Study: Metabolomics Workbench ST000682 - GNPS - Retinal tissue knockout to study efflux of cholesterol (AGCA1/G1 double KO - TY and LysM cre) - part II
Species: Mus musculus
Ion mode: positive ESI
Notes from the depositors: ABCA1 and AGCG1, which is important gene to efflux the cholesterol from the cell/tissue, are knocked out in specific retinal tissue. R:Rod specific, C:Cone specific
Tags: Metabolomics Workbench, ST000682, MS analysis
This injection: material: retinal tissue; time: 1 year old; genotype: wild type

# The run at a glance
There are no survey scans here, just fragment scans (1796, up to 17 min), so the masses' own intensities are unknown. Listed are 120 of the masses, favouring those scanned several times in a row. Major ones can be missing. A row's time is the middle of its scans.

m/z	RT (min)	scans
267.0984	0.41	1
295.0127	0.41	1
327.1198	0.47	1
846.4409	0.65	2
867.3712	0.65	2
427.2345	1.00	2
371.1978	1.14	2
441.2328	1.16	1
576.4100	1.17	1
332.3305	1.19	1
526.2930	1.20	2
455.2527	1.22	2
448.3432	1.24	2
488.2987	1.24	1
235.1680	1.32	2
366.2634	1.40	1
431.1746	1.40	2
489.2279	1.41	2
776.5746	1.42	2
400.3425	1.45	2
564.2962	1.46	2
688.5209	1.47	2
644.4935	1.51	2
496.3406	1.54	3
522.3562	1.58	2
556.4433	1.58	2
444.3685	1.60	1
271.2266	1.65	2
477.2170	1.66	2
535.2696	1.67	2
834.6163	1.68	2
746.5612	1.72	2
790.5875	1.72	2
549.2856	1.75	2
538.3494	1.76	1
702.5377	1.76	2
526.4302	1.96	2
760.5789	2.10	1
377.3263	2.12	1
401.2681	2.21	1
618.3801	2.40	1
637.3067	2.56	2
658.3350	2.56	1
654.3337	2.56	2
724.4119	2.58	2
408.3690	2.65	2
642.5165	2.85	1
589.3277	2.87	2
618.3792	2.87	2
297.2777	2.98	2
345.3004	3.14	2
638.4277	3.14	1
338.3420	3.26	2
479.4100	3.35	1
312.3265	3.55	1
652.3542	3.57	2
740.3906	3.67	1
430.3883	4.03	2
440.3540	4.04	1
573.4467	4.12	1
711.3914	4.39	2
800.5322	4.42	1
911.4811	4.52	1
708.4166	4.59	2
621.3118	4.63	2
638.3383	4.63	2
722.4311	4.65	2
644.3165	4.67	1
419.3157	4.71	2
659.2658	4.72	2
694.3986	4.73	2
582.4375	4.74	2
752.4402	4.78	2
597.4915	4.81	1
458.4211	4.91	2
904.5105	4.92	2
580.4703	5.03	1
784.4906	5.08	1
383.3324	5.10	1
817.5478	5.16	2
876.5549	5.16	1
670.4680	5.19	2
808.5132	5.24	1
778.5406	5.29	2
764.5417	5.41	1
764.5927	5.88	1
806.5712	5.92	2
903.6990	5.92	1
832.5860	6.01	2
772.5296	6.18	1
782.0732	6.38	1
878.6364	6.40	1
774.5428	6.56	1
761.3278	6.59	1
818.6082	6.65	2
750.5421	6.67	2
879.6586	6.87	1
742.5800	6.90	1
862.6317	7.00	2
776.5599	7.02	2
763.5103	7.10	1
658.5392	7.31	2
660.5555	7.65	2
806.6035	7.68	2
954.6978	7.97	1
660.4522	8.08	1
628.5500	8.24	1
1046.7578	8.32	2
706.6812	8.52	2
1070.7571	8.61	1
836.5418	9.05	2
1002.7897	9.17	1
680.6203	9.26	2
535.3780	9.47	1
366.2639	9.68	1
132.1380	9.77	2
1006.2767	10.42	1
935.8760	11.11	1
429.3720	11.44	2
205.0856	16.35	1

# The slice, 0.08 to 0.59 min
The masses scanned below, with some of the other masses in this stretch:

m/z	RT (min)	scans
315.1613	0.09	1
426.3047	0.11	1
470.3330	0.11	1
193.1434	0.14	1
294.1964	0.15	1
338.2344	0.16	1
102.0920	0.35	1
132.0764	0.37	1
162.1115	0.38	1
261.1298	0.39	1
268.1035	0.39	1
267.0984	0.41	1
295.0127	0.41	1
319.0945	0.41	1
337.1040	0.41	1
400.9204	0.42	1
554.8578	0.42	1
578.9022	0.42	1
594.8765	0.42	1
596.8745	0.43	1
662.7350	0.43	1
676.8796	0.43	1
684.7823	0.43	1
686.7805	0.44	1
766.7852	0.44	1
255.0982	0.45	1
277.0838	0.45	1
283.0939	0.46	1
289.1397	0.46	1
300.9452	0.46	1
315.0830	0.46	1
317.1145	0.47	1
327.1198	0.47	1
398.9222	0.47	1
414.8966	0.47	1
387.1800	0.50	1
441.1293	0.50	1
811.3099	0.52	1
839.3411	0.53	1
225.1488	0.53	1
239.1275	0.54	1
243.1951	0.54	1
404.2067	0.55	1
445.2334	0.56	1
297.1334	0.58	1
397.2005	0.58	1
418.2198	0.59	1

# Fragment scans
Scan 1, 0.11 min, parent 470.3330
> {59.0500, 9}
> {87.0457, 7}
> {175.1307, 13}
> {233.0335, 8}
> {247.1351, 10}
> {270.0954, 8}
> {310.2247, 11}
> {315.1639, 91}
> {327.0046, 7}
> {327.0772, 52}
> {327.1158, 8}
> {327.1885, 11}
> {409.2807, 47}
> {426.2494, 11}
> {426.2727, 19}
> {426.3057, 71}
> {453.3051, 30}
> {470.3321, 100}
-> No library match. Formula: undetermined. Mass differences fit NH3 to 453.3051. Fragments with one fitting formula: 59.0500 C3H7O+.

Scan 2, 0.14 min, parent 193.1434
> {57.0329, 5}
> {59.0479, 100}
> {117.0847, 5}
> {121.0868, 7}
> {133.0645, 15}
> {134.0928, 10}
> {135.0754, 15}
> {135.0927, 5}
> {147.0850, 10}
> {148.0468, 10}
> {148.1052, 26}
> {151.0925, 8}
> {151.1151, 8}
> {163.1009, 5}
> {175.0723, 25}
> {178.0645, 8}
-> Tentative composition C9H21O4+.

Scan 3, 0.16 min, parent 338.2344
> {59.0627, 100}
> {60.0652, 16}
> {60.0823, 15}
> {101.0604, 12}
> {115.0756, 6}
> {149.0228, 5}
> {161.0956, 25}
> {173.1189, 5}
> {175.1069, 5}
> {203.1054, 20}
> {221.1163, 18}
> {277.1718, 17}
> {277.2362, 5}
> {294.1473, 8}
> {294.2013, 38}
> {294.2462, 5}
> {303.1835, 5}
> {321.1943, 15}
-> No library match. Formula: undetermined. Fragments with one fitting formula: 115.0756 C6H11O2+, 101.0604 C5H9O2+.

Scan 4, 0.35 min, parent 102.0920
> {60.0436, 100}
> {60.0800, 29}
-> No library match. Formula candidates: C5H12NO+ 0.28. Fragments with one fitting formula: 60.0800 C3H10N+, 60.0436 C2H6NO+.

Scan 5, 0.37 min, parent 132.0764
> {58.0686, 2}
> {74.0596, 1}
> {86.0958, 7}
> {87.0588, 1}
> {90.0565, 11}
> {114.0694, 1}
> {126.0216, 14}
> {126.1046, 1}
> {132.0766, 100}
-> Composition C4H10N3O2+; not identified further. A better scan would help confirm this.

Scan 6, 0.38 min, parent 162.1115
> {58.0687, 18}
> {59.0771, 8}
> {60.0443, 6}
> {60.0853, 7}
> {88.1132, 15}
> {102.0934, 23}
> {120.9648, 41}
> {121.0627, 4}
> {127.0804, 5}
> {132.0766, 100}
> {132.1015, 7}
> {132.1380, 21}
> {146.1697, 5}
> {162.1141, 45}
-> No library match. Formula: undetermined. Fragments with one fitting formula: 60.0443 C2H6NO+.

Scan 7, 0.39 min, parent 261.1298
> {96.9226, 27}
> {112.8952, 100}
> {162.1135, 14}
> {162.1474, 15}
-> Reads as inorganic or metal-containing ion.

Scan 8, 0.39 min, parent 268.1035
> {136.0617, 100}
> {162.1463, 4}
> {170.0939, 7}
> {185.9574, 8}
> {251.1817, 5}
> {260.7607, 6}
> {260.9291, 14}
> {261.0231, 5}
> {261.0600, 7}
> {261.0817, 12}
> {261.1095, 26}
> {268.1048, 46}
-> C10H14N5O4+; most likely C10H13N5O4 as [M+H]+. No structure assigned. A better scan would help confirm this.
Fragment ions: m/z 136.0617 C5H6N5+; m/z 268.1048 C10H14N5O4+ precursor
Chance of each structure for C10H13N5O4 [M+H]+: Adenosine, Nc1ncnc2c1ncn2C1OC(CO)C(O)C1O (31%); none of these (69%)

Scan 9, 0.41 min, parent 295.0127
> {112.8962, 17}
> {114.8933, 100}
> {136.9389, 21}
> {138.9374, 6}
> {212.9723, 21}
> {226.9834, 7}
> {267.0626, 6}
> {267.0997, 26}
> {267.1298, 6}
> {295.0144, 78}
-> Reads as inorganic or metal-containing ion.

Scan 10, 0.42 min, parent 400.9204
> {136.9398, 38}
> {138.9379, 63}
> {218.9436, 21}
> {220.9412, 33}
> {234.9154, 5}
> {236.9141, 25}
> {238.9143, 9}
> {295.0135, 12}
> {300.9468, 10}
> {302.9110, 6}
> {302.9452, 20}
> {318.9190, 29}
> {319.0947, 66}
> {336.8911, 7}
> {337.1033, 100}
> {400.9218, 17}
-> Reads as inorganic or metal-containing ion.

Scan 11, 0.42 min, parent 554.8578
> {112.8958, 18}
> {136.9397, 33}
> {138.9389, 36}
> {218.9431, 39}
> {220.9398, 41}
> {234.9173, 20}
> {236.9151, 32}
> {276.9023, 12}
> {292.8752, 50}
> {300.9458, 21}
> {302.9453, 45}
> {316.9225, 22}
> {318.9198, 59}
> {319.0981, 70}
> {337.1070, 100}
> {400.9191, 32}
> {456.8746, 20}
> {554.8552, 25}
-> Reads as inorganic or metal-containing ion.

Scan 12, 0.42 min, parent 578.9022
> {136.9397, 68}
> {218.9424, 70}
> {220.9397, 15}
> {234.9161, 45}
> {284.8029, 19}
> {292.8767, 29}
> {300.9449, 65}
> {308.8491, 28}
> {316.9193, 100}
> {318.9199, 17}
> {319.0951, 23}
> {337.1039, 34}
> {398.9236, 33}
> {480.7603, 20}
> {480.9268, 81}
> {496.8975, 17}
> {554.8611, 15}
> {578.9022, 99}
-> Reads as inorganic or metal-containing ion.

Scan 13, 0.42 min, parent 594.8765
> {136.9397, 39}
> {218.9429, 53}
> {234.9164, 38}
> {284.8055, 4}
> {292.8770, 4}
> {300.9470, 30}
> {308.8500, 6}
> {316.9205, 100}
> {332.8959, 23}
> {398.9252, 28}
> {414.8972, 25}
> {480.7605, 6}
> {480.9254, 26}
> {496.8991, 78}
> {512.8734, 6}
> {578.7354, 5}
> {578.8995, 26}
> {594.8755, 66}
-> Reads as inorganic or metal-containing ion.

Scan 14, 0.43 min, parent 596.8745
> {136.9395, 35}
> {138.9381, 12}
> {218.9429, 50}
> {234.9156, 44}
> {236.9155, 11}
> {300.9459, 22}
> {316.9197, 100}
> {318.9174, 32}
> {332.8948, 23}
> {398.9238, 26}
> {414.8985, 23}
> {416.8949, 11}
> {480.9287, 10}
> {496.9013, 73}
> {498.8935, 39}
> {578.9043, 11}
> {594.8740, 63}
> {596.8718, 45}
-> Reads as inorganic or metal-containing ion.

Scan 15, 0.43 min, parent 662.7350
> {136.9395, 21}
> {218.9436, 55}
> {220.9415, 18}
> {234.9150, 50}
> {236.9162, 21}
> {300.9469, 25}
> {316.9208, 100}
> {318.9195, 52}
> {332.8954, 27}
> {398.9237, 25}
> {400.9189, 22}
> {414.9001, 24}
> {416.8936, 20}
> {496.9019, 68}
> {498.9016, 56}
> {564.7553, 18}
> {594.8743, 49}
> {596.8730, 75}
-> Reads as inorganic or metal-containing ion.

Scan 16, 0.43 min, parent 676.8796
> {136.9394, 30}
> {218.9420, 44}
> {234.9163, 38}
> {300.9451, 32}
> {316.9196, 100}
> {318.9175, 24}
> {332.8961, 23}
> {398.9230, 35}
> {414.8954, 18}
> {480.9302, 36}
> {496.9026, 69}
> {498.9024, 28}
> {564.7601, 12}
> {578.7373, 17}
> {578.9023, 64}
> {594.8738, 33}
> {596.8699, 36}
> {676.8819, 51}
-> Reads as inorganic or metal-containing ion.

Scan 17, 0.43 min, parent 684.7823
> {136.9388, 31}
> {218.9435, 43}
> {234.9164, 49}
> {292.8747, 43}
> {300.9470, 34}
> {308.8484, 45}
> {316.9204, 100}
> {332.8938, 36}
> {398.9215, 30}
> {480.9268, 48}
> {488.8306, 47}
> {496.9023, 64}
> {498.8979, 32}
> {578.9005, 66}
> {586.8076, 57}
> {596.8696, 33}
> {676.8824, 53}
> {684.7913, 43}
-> Reads as inorganic or metal-containing ion.

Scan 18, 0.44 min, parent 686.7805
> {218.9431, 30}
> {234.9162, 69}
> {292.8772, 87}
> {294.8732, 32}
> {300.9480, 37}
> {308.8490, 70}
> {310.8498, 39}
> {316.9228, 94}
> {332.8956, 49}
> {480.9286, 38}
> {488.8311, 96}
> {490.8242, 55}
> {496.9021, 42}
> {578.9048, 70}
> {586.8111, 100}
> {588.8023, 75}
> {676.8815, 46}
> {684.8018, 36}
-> Reads as inorganic or metal-containing ion.

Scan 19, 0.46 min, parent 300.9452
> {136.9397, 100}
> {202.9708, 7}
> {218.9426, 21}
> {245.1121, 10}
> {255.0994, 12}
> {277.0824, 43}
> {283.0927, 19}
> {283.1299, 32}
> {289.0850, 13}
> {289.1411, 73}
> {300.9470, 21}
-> Reads as salt cluster ion (C4H9O8PNa2K+).

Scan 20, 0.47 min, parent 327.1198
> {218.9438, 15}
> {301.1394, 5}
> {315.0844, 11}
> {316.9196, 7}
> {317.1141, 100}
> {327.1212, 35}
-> Tentative composition C17H20NaO5+. A better scan would help confirm this. Some main peaks are unassigned, so the spectrum may be mixed.

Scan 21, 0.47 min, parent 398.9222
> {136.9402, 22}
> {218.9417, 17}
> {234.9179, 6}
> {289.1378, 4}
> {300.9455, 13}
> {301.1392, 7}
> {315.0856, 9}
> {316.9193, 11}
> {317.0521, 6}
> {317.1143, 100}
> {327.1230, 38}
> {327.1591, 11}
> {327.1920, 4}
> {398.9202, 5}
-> Reads as inorganic or metal-containing ion. A better scan would help confirm this.

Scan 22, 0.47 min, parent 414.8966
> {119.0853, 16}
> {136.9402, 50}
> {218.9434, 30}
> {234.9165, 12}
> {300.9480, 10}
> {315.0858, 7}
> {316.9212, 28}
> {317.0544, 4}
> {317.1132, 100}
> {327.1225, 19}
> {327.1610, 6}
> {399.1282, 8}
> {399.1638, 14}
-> Reads as inorganic or metal-containing ion. A better scan would help confirm this.

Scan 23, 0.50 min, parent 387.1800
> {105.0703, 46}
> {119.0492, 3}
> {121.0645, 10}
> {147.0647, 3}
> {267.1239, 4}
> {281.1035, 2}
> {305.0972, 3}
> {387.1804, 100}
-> C22H27O6+; most likely C22H26O6 as [M+H]+. No structure assigned.
Fragment ions: m/z 105.0703 C8H9+; m/z 119.0492 C8H7O+; m/z 121.0645 C8H9O+; m/z 147.0647 C6H11O4+; m/z 267.1239 C14H19O5+; m/z 281.1035 C14H17O6+; m/z 387.1804 C22H27O6+ precursor
Chance of each structure for C22H26O6 [M+H]+: Cc1ccc(C2OC3COC(c4ccc(C)cc4)OC3C(C(O)CO)O2)cc1 (51%); Cc1ccc(C2OCC(C3OC(c4ccc(C)cc4)OC3C(O)CO)O2)cc1 (5%); Cc1ccc(C2OCC(C(O)C(O)C3COC(c4ccc(C)cc4)O3)O2)cc1 (4%); none of these (40%)

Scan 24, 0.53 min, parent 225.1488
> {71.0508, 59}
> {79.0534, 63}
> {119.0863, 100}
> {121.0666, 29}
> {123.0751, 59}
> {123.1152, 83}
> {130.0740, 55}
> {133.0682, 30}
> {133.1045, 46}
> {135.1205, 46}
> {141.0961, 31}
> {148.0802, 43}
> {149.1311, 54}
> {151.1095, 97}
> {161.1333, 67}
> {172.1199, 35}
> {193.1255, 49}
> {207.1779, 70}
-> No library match. Formula: undetermined. Mass differences fit CH2O2 + H2O to 161.1333. Fragments with one fitting formula: 161.1333 C12H17+, 119.0863 C9H11+.

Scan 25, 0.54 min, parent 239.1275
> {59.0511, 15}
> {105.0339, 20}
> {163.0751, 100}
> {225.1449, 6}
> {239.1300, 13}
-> C13H19O4+; most likely C13H18O4 as [M+H]+. No structure assigned. Likely class: Benzene and substituted derivatives.
Fragment ions: m/z 105.0339 C7H5O+; m/z 163.0751 C10H11O2+; m/z 239.1300 C13H19O4+ precursor
Chance of each structure for C13H18O4 [M+H]+: 1-(2-hydroxypropoxy)propan-2-yl benzoate, CC(O)COCC(C)OC(=O)c1ccccc1 (17%); 1-(1-hydroxypropan-2-yloxy)propan-2-yl benzoate, CC(CO)OCC(C)OC(=O)c1ccccc1 (5%); 2-(2-hydroxypropoxy)propyl benzoate, CC(O)COC(C)COC(=O)c1ccccc1 (3%); 3-(3-hydroxypropoxy)propyl benzoate, O=C(OCCCOCCCO)c1ccccc1 (3%); none of these (72%)

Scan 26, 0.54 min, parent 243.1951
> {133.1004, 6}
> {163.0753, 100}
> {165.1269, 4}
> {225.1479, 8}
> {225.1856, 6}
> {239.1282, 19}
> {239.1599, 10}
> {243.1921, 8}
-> Tentative composition C14H27O3+. A better scan would help confirm this. Some main peaks are unassigned, so the spectrum may be mixed.

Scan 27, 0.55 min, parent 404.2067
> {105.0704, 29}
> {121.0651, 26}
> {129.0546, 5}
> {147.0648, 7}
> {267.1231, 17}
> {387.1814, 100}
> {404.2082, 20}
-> Elutes with scan 23, and together they fit one molecule, C22H26O6, as [M+H]+ there and [M+NH4]+ here. So this ion is probably C22H30NO6+.
Fragment ions: m/z 105.0704 C8H9+; m/z 121.0651 C8H9O+; m/z 129.0546 C6H9O3+; m/z 147.0648 C6H11O4+; m/z 267.1231 C14H19O5+; m/z 387.1814 C22H27O6+; m/z 404.2082 C22H30NO6+ precursor
Chance of each structure for C22H26O6 [M+NH4]+: Cc1ccc(C2OC3COC(c4ccc(C)cc4)OC3C(C(O)CO)O2)cc1 (47%); Cc1cccc(C2OC3COC(c4cccc(C)c4)OC3C(C(O)CO)O2)c1 (6%); Cc1ccccc1C1OC2COC(c3ccccc3C)OC2C(C(O)CO)O1 (5%); Cc1ccc(C2OCC(C3OC(c4ccc(C)cc4)OC3C(O)CO)O2)cc1 (4%); none of these (38%)

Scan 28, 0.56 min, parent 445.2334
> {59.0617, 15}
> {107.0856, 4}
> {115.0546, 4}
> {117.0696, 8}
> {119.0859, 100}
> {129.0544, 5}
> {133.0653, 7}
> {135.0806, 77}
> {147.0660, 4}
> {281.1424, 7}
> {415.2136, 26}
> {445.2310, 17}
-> Composition C24H33N2O6+; not identified further. Another ion of the same compound would help confirm this.
Fragment ions: m/z 107.0856 C8H11+; m/z 115.0546 C9H7+; m/z 117.0696 C9H9+; m/z 119.0859 C9H11+; m/z 129.0544 C6H9O3+; m/z 133.0653 C9H9O+; m/z 135.0806 C9H11O+; m/z 147.0660 C6H11O4+; m/z 445.2310 C24H33N2O6+ precursor

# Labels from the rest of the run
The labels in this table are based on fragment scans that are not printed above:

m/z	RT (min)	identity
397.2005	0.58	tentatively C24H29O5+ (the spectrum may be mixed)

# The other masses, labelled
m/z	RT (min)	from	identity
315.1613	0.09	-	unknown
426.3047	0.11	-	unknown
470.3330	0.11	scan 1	unknown
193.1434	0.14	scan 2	tentatively C9H21O4+
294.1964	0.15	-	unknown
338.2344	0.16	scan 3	unknown
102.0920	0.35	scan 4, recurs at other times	unknown (perhaps background, or a peak's tail)
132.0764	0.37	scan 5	probably C4H10N3O2+
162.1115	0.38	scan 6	unknown
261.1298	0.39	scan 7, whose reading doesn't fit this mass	unknown
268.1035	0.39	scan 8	probably C10H13N5O4 [M+H]+
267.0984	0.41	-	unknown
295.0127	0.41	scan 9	probably an inorganic or metal-containing ion
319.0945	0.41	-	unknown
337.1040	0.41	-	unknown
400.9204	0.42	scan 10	probably an inorganic or metal-containing ion
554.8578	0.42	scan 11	probably an inorganic or metal-containing ion
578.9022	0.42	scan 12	probably an inorganic or metal-containing ion
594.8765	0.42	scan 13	probably an inorganic or metal-containing ion
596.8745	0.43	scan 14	probably an inorganic or metal-containing ion
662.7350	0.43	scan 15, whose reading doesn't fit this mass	unknown
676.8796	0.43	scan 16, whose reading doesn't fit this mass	unknown
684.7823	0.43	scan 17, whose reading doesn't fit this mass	unknown
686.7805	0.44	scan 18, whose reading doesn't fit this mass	unknown
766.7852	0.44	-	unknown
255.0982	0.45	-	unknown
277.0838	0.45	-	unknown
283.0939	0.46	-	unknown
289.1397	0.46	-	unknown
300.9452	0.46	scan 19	probably a salt cluster ion
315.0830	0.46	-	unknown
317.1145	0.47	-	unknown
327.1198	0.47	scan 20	tentatively C17H20NaO5+ (the spectrum may be mixed)
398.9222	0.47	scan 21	probably an inorganic or metal-containing ion
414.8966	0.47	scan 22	probably an inorganic or metal-containing ion
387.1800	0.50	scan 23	probably C22H26O6 [M+H]+
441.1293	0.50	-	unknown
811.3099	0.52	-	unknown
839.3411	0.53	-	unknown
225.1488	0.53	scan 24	unknown
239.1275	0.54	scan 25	probably C13H18O4 [M+H]+
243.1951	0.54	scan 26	tentatively C14H27O3+ (the spectrum may be mixed)
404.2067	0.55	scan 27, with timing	probably [M+NH4]+ of the molecule that gives 387.1800 (C22H26O6)
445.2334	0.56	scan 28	probably C24H33N2O6+
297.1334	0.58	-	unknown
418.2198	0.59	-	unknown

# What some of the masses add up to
- At 0.50 min, 2 masses probably come from one molecule, C22H26O6: 387.1800 [M+H]+ and 404.2067 [M+NH4]+.